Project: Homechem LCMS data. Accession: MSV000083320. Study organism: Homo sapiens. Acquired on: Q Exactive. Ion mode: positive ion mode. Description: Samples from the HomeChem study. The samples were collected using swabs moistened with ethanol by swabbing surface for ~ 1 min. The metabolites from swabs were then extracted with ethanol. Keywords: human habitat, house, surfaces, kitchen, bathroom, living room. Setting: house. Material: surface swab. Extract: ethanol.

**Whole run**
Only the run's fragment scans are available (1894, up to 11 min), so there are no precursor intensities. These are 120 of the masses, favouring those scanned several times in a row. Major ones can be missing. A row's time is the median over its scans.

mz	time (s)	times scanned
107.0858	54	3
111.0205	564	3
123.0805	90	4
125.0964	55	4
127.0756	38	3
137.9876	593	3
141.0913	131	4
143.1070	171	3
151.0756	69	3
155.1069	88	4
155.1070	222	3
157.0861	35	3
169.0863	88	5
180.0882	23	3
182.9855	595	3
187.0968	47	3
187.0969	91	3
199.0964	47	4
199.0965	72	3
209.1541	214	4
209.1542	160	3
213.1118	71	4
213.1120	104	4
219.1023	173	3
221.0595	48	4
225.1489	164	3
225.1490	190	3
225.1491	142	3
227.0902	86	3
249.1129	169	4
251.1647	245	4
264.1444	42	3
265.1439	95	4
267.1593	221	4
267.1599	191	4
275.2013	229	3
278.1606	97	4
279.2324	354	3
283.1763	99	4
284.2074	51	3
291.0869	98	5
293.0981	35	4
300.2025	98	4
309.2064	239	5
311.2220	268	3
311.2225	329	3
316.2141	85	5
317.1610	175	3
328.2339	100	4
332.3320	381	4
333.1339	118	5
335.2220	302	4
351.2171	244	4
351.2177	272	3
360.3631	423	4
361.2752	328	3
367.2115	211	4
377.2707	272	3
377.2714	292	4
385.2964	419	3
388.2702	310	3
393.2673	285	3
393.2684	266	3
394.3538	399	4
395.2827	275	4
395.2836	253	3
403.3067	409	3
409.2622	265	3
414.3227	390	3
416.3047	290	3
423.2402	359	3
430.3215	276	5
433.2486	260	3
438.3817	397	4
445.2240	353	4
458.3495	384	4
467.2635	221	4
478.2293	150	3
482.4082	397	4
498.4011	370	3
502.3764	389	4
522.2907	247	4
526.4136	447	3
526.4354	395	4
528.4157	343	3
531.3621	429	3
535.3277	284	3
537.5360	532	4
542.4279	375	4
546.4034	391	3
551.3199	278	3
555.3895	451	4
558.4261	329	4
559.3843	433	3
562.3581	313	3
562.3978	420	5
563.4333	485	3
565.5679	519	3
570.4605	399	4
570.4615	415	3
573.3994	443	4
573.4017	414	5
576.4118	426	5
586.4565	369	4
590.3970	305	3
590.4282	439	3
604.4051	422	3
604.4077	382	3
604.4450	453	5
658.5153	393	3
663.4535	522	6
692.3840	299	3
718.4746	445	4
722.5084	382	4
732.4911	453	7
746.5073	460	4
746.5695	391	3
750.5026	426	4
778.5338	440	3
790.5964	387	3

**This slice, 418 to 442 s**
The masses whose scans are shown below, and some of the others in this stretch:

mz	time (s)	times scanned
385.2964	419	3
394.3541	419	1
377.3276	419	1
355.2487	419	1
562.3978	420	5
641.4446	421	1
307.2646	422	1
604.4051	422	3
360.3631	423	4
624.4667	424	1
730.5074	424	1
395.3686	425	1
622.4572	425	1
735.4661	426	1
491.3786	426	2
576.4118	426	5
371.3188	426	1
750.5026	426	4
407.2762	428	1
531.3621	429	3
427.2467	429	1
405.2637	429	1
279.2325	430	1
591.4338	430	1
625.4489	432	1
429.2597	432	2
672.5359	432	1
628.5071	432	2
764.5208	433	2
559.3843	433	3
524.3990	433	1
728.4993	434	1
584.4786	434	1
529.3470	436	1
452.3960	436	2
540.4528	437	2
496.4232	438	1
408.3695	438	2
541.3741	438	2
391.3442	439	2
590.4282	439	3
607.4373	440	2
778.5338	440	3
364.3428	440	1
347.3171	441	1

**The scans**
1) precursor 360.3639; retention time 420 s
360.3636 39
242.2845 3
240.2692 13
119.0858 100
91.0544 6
Tentatively (4-ethylphenyl)methyl-dimethyl-tetradecylazanium, CCCCCCCCCCCCCC[N+](C)(C)Cc1ccc(CC)cc1 or a related isomer (C25H46N, [M]+).
Peak assignments:
  m/z 360.3636 C25H46N+ precursor
  m/z 240.2692 C16H34N+
  m/z 119.0858 C9H11+
  m/z 91.0544 C7H7+

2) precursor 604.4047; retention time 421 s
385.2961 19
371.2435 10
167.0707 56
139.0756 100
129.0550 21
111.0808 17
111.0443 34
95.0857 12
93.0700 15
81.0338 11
Ion C31H58NO10+, likely [M+NH4]+ of C31H54O10; structure open. A better scan would help confirm this.
Peak assignments:
  m/z 385.2961 C22H41O5+
  m/z 371.2435 C20H35O6+
  m/z 167.0707 C9H11O3+
  m/z 139.0756 C8H11O2+
  m/z 129.0550 C6H9O3+
  m/z 111.0808 C7H11O+
  m/z 111.0443 C6H7O2+
  m/z 95.0857 C7H11+
  m/z 93.0700 C7H9+
  m/z 81.0338 C5H5O+

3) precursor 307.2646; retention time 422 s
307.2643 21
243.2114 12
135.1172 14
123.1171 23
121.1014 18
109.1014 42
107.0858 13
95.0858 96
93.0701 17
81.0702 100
Ion C20H35O2+, likely [M+H]+ of C20H34O2; structure open. Likely class: Fatty Acyls.
Peak assignments:
  m/z 307.2643 C20H35O2+ precursor
  m/z 243.2114 C18H27+
  m/z 135.1172 C10H15+
  m/z 123.1171 C9H15+
  m/z 109.1014 C8H13+
  m/z 107.0858 C8H11+
  m/z 95.0858 C7H11+
  m/z 93.0701 C7H9+
  m/z 81.0702 C6H9+

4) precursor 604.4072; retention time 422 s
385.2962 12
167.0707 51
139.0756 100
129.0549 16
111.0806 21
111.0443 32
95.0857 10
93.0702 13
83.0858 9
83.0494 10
Ion C31H58NO10+, likely [M+NH4]+ of C31H54O10; structure open. A better scan would help confirm this.
Peak assignments:
  m/z 385.2962 C22H41O5+
  m/z 167.0707 C9H11O3+
  m/z 139.0756 C8H11O2+
  m/z 129.0549 C6H9O3+
  m/z 111.0806 C7H11O+
  m/z 111.0443 C6H7O2+
  m/z 95.0857 C7H11+
  m/z 93.0702 C7H9+
  m/z 83.0858 C6H11+
  m/z 83.0494 C5H7O+

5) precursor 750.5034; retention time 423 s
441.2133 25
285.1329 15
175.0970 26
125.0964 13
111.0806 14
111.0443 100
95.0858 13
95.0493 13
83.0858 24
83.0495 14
By mass alone: 111.0806 C7H11O+, 111.0443 C6H7O2+, 95.0858 C7H11+, 95.0493 C6H7O+, 83.0858 C6H11+, 83.0495 C5H7O+. Formula: undetermined. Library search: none.

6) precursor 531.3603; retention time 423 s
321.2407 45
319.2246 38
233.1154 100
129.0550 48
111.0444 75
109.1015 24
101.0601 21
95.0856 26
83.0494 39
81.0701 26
By mass alone: 129.0550 C6H9O3+, 111.0444 C6H7O2+, 109.1015 C8H13+, 101.0601 C5H9O2+, 95.0856 C7H11+, 83.0494 C5H7O+, 81.0701 C6H9+. Formula: undetermined. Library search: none.

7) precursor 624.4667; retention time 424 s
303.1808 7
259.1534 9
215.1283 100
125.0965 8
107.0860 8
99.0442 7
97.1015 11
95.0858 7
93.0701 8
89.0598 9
Tentative composition C32H66NO10+. A better scan would help confirm this.
Peak assignments:
  m/z 303.1808 C15H27O6+
  m/z 259.1534 C13H23O5+
  m/z 215.1283 C11H19O4+
  m/z 107.0860 C8H11+
  m/z 99.0442 C5H7O2+
  m/z 97.1015 C7H13+
  m/z 95.0858 C7H11+
  m/z 93.0701 C7H9+
  m/z 89.0598 C4H9O2+
Structure candidates for C32H62O10 [M+NH4]+, most likely first:
  0.13 CCCCCCC=CCCCCCCCC(=O)OCCOCCOCCOCCOCCOCCOCCOCCO (in silico)
  0.87 something else

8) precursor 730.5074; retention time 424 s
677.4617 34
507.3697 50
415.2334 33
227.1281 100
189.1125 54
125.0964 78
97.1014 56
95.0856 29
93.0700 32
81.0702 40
By mass alone: 97.1014 C7H13+, 95.0856 C7H11+, 93.0700 C7H9+, 81.0702 C6H9+. Formula: undetermined. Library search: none.

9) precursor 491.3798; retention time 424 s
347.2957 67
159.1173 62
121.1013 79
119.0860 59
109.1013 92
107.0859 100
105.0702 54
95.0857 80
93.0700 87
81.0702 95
By mass alone: 159.1173 C12H15+, 119.0860 C9H11+, 109.1013 C8H13+, 107.0859 C8H11+, 105.0702 C8H9+, 95.0857 C7H11+, 93.0700 C7H9+, 81.0702 C6H9+. Formula: undetermined. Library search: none.

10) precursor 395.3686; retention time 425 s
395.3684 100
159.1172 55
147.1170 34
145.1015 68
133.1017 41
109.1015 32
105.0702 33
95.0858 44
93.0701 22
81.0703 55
Ion C29H47+, likely [M+H-2H2O]+ of C29H50O2; structure open. Likely class: Steroids and steroid derivatives.
Peak assignments:
  m/z 395.3684 C29H47+ precursor
  m/z 159.1172 C12H15+
  m/z 147.1170 C11H15+
  m/z 145.1015 C11H13+
  m/z 133.1017 C10H13+
  m/z 109.1015 C8H13+
  m/z 105.0702 C8H9+
  m/z 95.0858 C7H11+
  m/z 93.0701 C7H9+
  m/z 81.0703 C6H9+

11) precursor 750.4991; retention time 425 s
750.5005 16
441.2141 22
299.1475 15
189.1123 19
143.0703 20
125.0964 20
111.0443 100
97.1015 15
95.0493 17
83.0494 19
By mass alone: 111.0443 C6H7O2+, 97.1015 C7H13+, 95.0493 C6H7O+, 83.0494 C5H7O+. Formula: undetermined. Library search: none.

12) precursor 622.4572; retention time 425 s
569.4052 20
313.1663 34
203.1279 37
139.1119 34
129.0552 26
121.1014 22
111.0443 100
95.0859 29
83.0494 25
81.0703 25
By mass alone: 139.1119 C9H15O+, 129.0552 C6H9O3+, 111.0443 C6H7O2+, 95.0859 C7H11+, 83.0494 C5H7O+, 81.0703 C6H9+. Formula: undetermined. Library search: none.

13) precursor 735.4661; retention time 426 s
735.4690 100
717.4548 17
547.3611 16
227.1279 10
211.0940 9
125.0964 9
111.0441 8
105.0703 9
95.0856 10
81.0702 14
Tentative composition C39H68NaO11+.
Peak assignments:
  m/z 735.4690 C39H68NaO11+ precursor
  m/z 717.4548 C39H66NaO10+ loss of H2O
  m/z 547.3611 C30H52NaO7+
  m/z 227.1279 C12H19O4+
  m/z 211.0940 C9H16NaO4+
  m/z 111.0441 C6H7O2+
  m/z 105.0703 C8H9+
  m/z 95.0856 C7H11+
  m/z 81.0702 C6H9+

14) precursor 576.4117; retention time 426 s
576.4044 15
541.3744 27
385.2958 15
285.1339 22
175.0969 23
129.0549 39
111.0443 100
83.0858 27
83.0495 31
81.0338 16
Tentatively CCCCCCCCCCCCCCCCCC(=O)OC(CO)C1OCC(O)C1OC(=O)CCCCC(=O)O or a related isomer (C30H54O9, [M+NH4]+).
Peak assignments:
  m/z 541.3744 C30H53O8+ loss of H2O + NH3
  m/z 385.2958 C22H41O5+
  m/z 285.1339 C14H21O6+
  m/z 175.0969 C8H15O4+
  m/z 129.0549 C6H9O3+
  m/z 111.0443 C6H7O2+
  m/z 83.0858 C6H11+
  m/z 83.0495 C5H7O+
  m/z 81.0338 C5H5O+

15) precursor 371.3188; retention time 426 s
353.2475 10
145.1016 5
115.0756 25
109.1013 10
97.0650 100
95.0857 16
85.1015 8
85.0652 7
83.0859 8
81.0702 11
By mass alone: 145.1016 C11H13+, 115.0756 C6H11O2+, 109.1013 C8H13+, 97.0650 C6H9O+, 95.0857 C7H11+, 85.1015 C6H13+, 85.0652 C5H9O+, 83.0859 C6H11+, 81.0702 C6H9+. Formula: undetermined. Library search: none.

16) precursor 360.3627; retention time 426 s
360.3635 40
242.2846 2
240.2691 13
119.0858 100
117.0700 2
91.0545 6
Tentatively (4-ethylphenyl)methyl-dimethyl-tetradecylazanium, CCCCCCCCCCCCCC[N+](C)(C)Cc1ccc(CC)cc1 or a related isomer (C25H46N, [M]+). Likely class: Benzene and substituted derivatives.
Peak assignments:
  m/z 360.3635 C25H46N+ precursor
  m/z 240.2691 C16H34N+
  m/z 119.0858 C9H11+
  m/z 91.0545 C7H7+

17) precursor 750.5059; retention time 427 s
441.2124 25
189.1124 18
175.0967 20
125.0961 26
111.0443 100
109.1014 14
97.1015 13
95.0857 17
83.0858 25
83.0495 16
By mass alone: 111.0443 C6H7O2+, 109.1014 C8H13+, 97.1015 C7H13+, 95.0857 C7H11+, 83.0858 C6H11+, 83.0495 C5H7O+. Formula: undetermined. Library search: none.

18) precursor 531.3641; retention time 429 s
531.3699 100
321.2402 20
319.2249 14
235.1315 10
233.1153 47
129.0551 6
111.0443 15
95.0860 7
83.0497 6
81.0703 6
Tentative composition C30H52NaO6+. A better scan would help confirm this.
Peak assignments:
  m/z 531.3699 C30H52NaO6+ precursor
  m/z 321.2402 C18H34NaO3+
  m/z 319.2249 C18H32NaO3+
  m/z 235.1315 C12H20NaO3+
  m/z 233.1153 C12H18NaO3+
  m/z 129.0551 C6H9O3+
  m/z 111.0443 C6H7O2+
  m/z 95.0860 C7H11+
  m/z 83.0497 C5H7O+
  m/z 81.0703 C6H9+

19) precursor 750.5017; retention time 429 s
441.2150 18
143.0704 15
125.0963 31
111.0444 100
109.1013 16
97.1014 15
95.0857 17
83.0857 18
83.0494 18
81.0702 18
Candidate ion formulas, none certain: C38H72NO13+ 0.52. Assuming C38H72NO13+: assigned ions: 143.0704 C7H11O3+, 111.0444 C6H7O2+, 109.1013 C8H13+, 97.1014 C7H13+, 95.0857 C7H11+, 83.0857 C6H11+, 83.0494 C5H7O+, 81.0702 C6H9+. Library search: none.

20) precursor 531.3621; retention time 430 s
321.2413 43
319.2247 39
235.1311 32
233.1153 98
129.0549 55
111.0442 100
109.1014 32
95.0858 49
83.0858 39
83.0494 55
By mass alone: 129.0549 C6H9O3+, 111.0442 C6H7O2+, 109.1014 C8H13+, 95.0858 C7H11+, 83.0858 C6H11+, 83.0494 C5H7O+. Formula: undetermined. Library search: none.

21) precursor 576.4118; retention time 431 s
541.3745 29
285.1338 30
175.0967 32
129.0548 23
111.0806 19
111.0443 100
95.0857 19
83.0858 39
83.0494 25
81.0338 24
Tentatively CCCCCCCCCCCCCCCCCC(=O)OC(CO)C1OCC(O)C1OC(=O)CCCCC(=O)O or a related isomer (C30H54O9, [M+NH4]+).
Peak assignments:
  m/z 541.3745 C30H53O8+ loss of H2O + NH3
  m/z 285.1338 C14H21O6+
  m/z 175.0967 C8H15O4+
  m/z 129.0548 C6H9O3+
  m/z 111.0806 C7H11O+
  m/z 111.0443 C6H7O2+
  m/z 95.0857 C7H11+
  m/z 83.0858 C6H11+
  m/z 83.0494 C5H7O+
  m/z 81.0338 C5H5O+

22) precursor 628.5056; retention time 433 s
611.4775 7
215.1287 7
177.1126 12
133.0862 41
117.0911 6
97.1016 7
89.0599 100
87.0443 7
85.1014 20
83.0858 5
By mass alone: 133.0862 C6H13O3+, 117.0911 C6H13O2+, 97.1016 C7H13+, 89.0599 C4H9O2+, 87.0443 C4H7O2+, 85.1014 C6H13+, 83.0858 C6H11+. Commonly read as 133.0862 (polyethylene glycol unit), 89.0599 (polyethylene glycol unit), though other structures fit. Formula: undetermined. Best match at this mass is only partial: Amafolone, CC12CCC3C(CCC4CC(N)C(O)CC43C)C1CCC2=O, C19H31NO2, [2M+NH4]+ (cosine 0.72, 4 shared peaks).

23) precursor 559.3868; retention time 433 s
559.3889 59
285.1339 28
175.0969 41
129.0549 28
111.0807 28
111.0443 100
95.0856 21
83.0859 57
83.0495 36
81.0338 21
Candidate ion formulas, none certain: C30H55O9+ 0.75; C31H51N4O5+ 0.23. The first would be C30H54O9 as [M+H]+. Assuming C30H55O9+: fragment formulas: 285.1339 C14H21O6+, 175.0969 C8H15O4+, 129.0549 C6H9O3+, 111.0807 C7H11O+, 111.0443 C6H7O2+, 95.0856 C7H11+, 83.0859 C6H11+, 83.0495 C5H7O+, 81.0338 C5H5O+. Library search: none.

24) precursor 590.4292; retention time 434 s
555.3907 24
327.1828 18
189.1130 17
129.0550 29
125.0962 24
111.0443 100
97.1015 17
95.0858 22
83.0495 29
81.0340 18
Precursor loses H2O + NH3 to 555.3907. By mass alone: 129.0550 C6H9O3+, 111.0443 C6H7O2+, 97.1015 C7H13+, 95.0858 C7H11+, 83.0495 C5H7O+, 81.0340 C5H5O+. Formula: undetermined. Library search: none.

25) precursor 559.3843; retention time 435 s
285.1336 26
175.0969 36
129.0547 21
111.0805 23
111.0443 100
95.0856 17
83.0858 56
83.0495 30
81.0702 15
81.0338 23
Ion C30H55O9+, likely [M+H]+ of C30H54O9; structure open.
Peak assignments:
  m/z 285.1336 C14H21O6+
  m/z 175.0969 C8H15O4+
  m/z 129.0547 C6H9O3+
  m/z 111.0805 C7H11O+
  m/z 111.0443 C6H7O2+
  m/z 95.0856 C7H11+
  m/z 83.0858 C6H11+
  m/z 83.0495 C5H7O+
  m/z 81.0702 C6H9+
  m/z 81.0338 C5H5O+

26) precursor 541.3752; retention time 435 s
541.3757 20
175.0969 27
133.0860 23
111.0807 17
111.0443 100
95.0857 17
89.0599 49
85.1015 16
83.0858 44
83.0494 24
Appears at about the same time as scan 25, and the two masses fit one molecule, C30H54O9, as [M+H]+ there and [M+H-H2O]+ here. The ion is then C30H53O8+.
Peak assignments:
  m/z 541.3757 C30H53O8+ precursor
  m/z 175.0969 C8H15O4+
  m/z 111.0807 C7H11O+
  m/z 111.0443 C6H7O2+
  m/z 95.0857 C7H11+
  m/z 85.1015 C6H13+
  m/z 83.0858 C6H11+
  m/z 83.0494 C5H7O+

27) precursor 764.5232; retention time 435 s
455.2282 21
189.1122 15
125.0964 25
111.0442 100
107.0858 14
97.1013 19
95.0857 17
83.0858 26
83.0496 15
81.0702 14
By mass alone: 111.0442 C6H7O2+, 107.0858 C8H11+, 97.1013 C7H13+, 95.0857 C7H11+, 83.0858 C6H11+, 83.0496 C5H7O+, 81.0702 C6H9+. Formula: undetermined. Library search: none.

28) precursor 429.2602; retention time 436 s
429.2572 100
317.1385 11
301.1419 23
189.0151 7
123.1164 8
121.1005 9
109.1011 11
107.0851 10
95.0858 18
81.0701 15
By mass alone: 123.1164 C9H15+, 109.1011 C8H13+, 107.0851 C8H11+, 95.0858 C7H11+, 81.0701 C6H9+. Formula: undetermined. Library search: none.

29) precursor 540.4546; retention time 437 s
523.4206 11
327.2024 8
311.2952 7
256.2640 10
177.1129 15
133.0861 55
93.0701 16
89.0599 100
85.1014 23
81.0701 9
By mass alone: 133.0861 C6H13O3+, 93.0701 C7H9+, 89.0599 C4H9O2+, 85.1014 C6H13+, 81.0701 C6H9+. Commonly read as 133.0861 (polyethylene glycol unit), 89.0599 (polyethylene glycol unit), though other structures fit. Formula: undetermined. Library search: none.

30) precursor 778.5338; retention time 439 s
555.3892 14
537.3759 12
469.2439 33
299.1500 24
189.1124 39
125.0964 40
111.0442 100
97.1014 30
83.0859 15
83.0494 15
Ion C40H76NO13+, likely [M+NH4]+ of C40H72O13; structure open.
Peak assignments:
  m/z 555.3892 C31H55O8+
  m/z 299.1500 C15H23O6+
  m/z 189.1124 C9H17O4+
  m/z 111.0442 C6H7O2+
  m/z 97.1014 C7H13+
  m/z 83.0859 C6H11+
  m/z 83.0494 C5H7O+

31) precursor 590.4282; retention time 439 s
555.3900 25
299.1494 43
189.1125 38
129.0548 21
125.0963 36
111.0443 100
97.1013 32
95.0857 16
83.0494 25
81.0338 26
Ion C31H60NO9+, likely [M+NH4]+ of C31H56O9; structure open.
Peak assignments:
  m/z 555.3900 C31H55O8+ loss of H2O + NH3
  m/z 299.1494 C15H23O6+
  m/z 189.1125 C9H17O4+
  m/z 129.0548 C6H9O3+
  m/z 111.0443 C6H7O2+
  m/z 97.1013 C7H13+
  m/z 95.0857 C7H11+
  m/z 83.0494 C5H7O+
  m/z 81.0338 C5H5O+

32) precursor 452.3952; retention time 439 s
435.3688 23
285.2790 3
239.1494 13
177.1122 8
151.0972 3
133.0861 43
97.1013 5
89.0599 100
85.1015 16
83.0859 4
Tentatively CCCCCCCCCCCCCCOCCOCCOCCOCCOCCO or a related isomer (C24H50O6, [M+NH4]+). Likely class: Organooxygen compounds.
Peak assignments:
  m/z 435.3688 C24H51O6+ loss of NH3
  m/z 239.1494 C10H23O6+
  m/z 97.1013 C7H13+
  m/z 85.1015 C6H13+
  m/z 83.0859 C6H11+

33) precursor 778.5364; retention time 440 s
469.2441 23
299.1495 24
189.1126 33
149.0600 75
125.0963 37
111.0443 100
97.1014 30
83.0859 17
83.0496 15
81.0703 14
Ion C40H76NO13+, likely [M+NH4]+ of C40H72O13; structure open.
Peak assignments:
  m/z 299.1495 C15H23O6+
  m/z 189.1126 C9H17O4+
  m/z 149.0600 C9H9O2+
  m/z 111.0443 C6H7O2+
  m/z 97.1014 C7H13+
  m/z 83.0859 C6H11+
  m/z 83.0496 C5H7O+
  m/z 81.0703 C6H9+

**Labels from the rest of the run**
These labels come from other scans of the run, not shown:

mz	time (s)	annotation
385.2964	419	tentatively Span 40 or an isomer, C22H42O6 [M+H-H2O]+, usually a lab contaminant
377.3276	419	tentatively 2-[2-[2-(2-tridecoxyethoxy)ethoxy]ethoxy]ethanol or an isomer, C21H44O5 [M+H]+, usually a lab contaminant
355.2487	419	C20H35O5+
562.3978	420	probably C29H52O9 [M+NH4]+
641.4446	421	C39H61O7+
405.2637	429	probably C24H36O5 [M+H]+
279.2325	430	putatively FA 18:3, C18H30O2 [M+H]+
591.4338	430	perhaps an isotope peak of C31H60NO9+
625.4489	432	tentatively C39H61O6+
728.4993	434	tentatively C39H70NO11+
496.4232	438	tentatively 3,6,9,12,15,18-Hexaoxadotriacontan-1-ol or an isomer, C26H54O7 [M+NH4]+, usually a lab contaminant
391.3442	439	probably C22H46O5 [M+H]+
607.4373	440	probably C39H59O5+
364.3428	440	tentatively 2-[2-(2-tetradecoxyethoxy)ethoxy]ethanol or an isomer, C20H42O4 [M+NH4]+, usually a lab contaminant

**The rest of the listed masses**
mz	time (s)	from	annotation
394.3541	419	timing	probably [M+NH4]+ of the molecule that gives 377.3276 (C21H44O5), usually a lab contaminant
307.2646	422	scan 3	probably C20H34O2 [M+H]+
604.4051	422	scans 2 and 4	probably C31H54O10 [M+NH4]+
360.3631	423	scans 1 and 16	tentatively (4-ethylphenyl)methyl-dimethyl-tetradecylazanium or an isomer, C25H46N [M]+, usually a lab contaminant
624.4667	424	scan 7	tentatively C32H66NO10+
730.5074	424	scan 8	not assigned
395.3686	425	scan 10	probably C29H50O2 [M+H-2H2O]+
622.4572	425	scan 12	not assigned
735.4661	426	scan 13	tentatively C39H68NaO11+
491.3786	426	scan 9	not assigned
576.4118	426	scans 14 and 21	tentatively CCCCCCCCCCCCCCCCCC(=O)OC(CO)C1OCC(O)C1OC(=O)CCCCC(=O)O or an isomer, C30H54O9 [M+NH4]+
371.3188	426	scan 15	not assigned
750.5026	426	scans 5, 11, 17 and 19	not assigned
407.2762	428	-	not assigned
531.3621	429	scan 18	tentatively C30H52NaO6+
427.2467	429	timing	probably [M+Na]+ of the molecule that gives 405.2637 (C24H36O5)
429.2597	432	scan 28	not assigned
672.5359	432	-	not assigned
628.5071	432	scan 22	not assigned
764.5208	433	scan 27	not assigned
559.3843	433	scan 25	probably C30H54O9 [M+H]+
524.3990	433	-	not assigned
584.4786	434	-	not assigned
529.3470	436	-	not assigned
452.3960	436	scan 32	tentatively CCCCCCCCCCCCCCOCCOCCOCCOCCOCCO or an isomer, C24H50O6 [M+NH4]+, usually a lab contaminant
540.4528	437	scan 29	not assigned
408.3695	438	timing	probably [M+NH4]+ of the molecule that gives 391.3442 (C22H46O5)
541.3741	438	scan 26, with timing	probably [M+H-H2O]+ of the molecule that gives 559.3843 (C30H54O9)
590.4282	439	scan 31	probably C31H56O9 [M+NH4]+
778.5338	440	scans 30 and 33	probably C40H72O13 [M+NH4]+
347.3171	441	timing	probably [M+H]+ of the molecule that gives 364.3428 (tentatively 2-[2-(2-tetradecoxyethoxy)ethoxy]ethanol or an isomer), usually a lab contaminant

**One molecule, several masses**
- At 419 s, 2 masses probably come from one molecule, tentatively 2-[2-[2-(2-tridecoxyethoxy)ethoxy]ethoxy]ethanol or an isomer (C21H44O5), usually a lab contaminant: 377.3276 [M+H]+ and 394.3541 [M+NH4]+.
- At 429 s, 2 masses probably come from one molecule, C24H36O5: 405.2637 [M+H]+ and 427.2467 [M+Na]+.
- At 433 s, 2 masses probably come from one molecule, C30H54O9: 559.3843 [M+H]+ and 541.3741 [M+H-H2O]+.
- At 439 s, 2 masses probably come from one molecule, C22H46O5: 391.3442 [M+H]+ and 408.3695 [M+NH4]+.
- At 440 s, 2 masses probably come from one molecule, tentatively 2-[2-(2-tetradecoxyethoxy)ethoxy]ethanol or an isomer (C20H42O4), usually a lab contaminant: 364.3428 [M+NH4]+ and 347.3171 [M+H]+.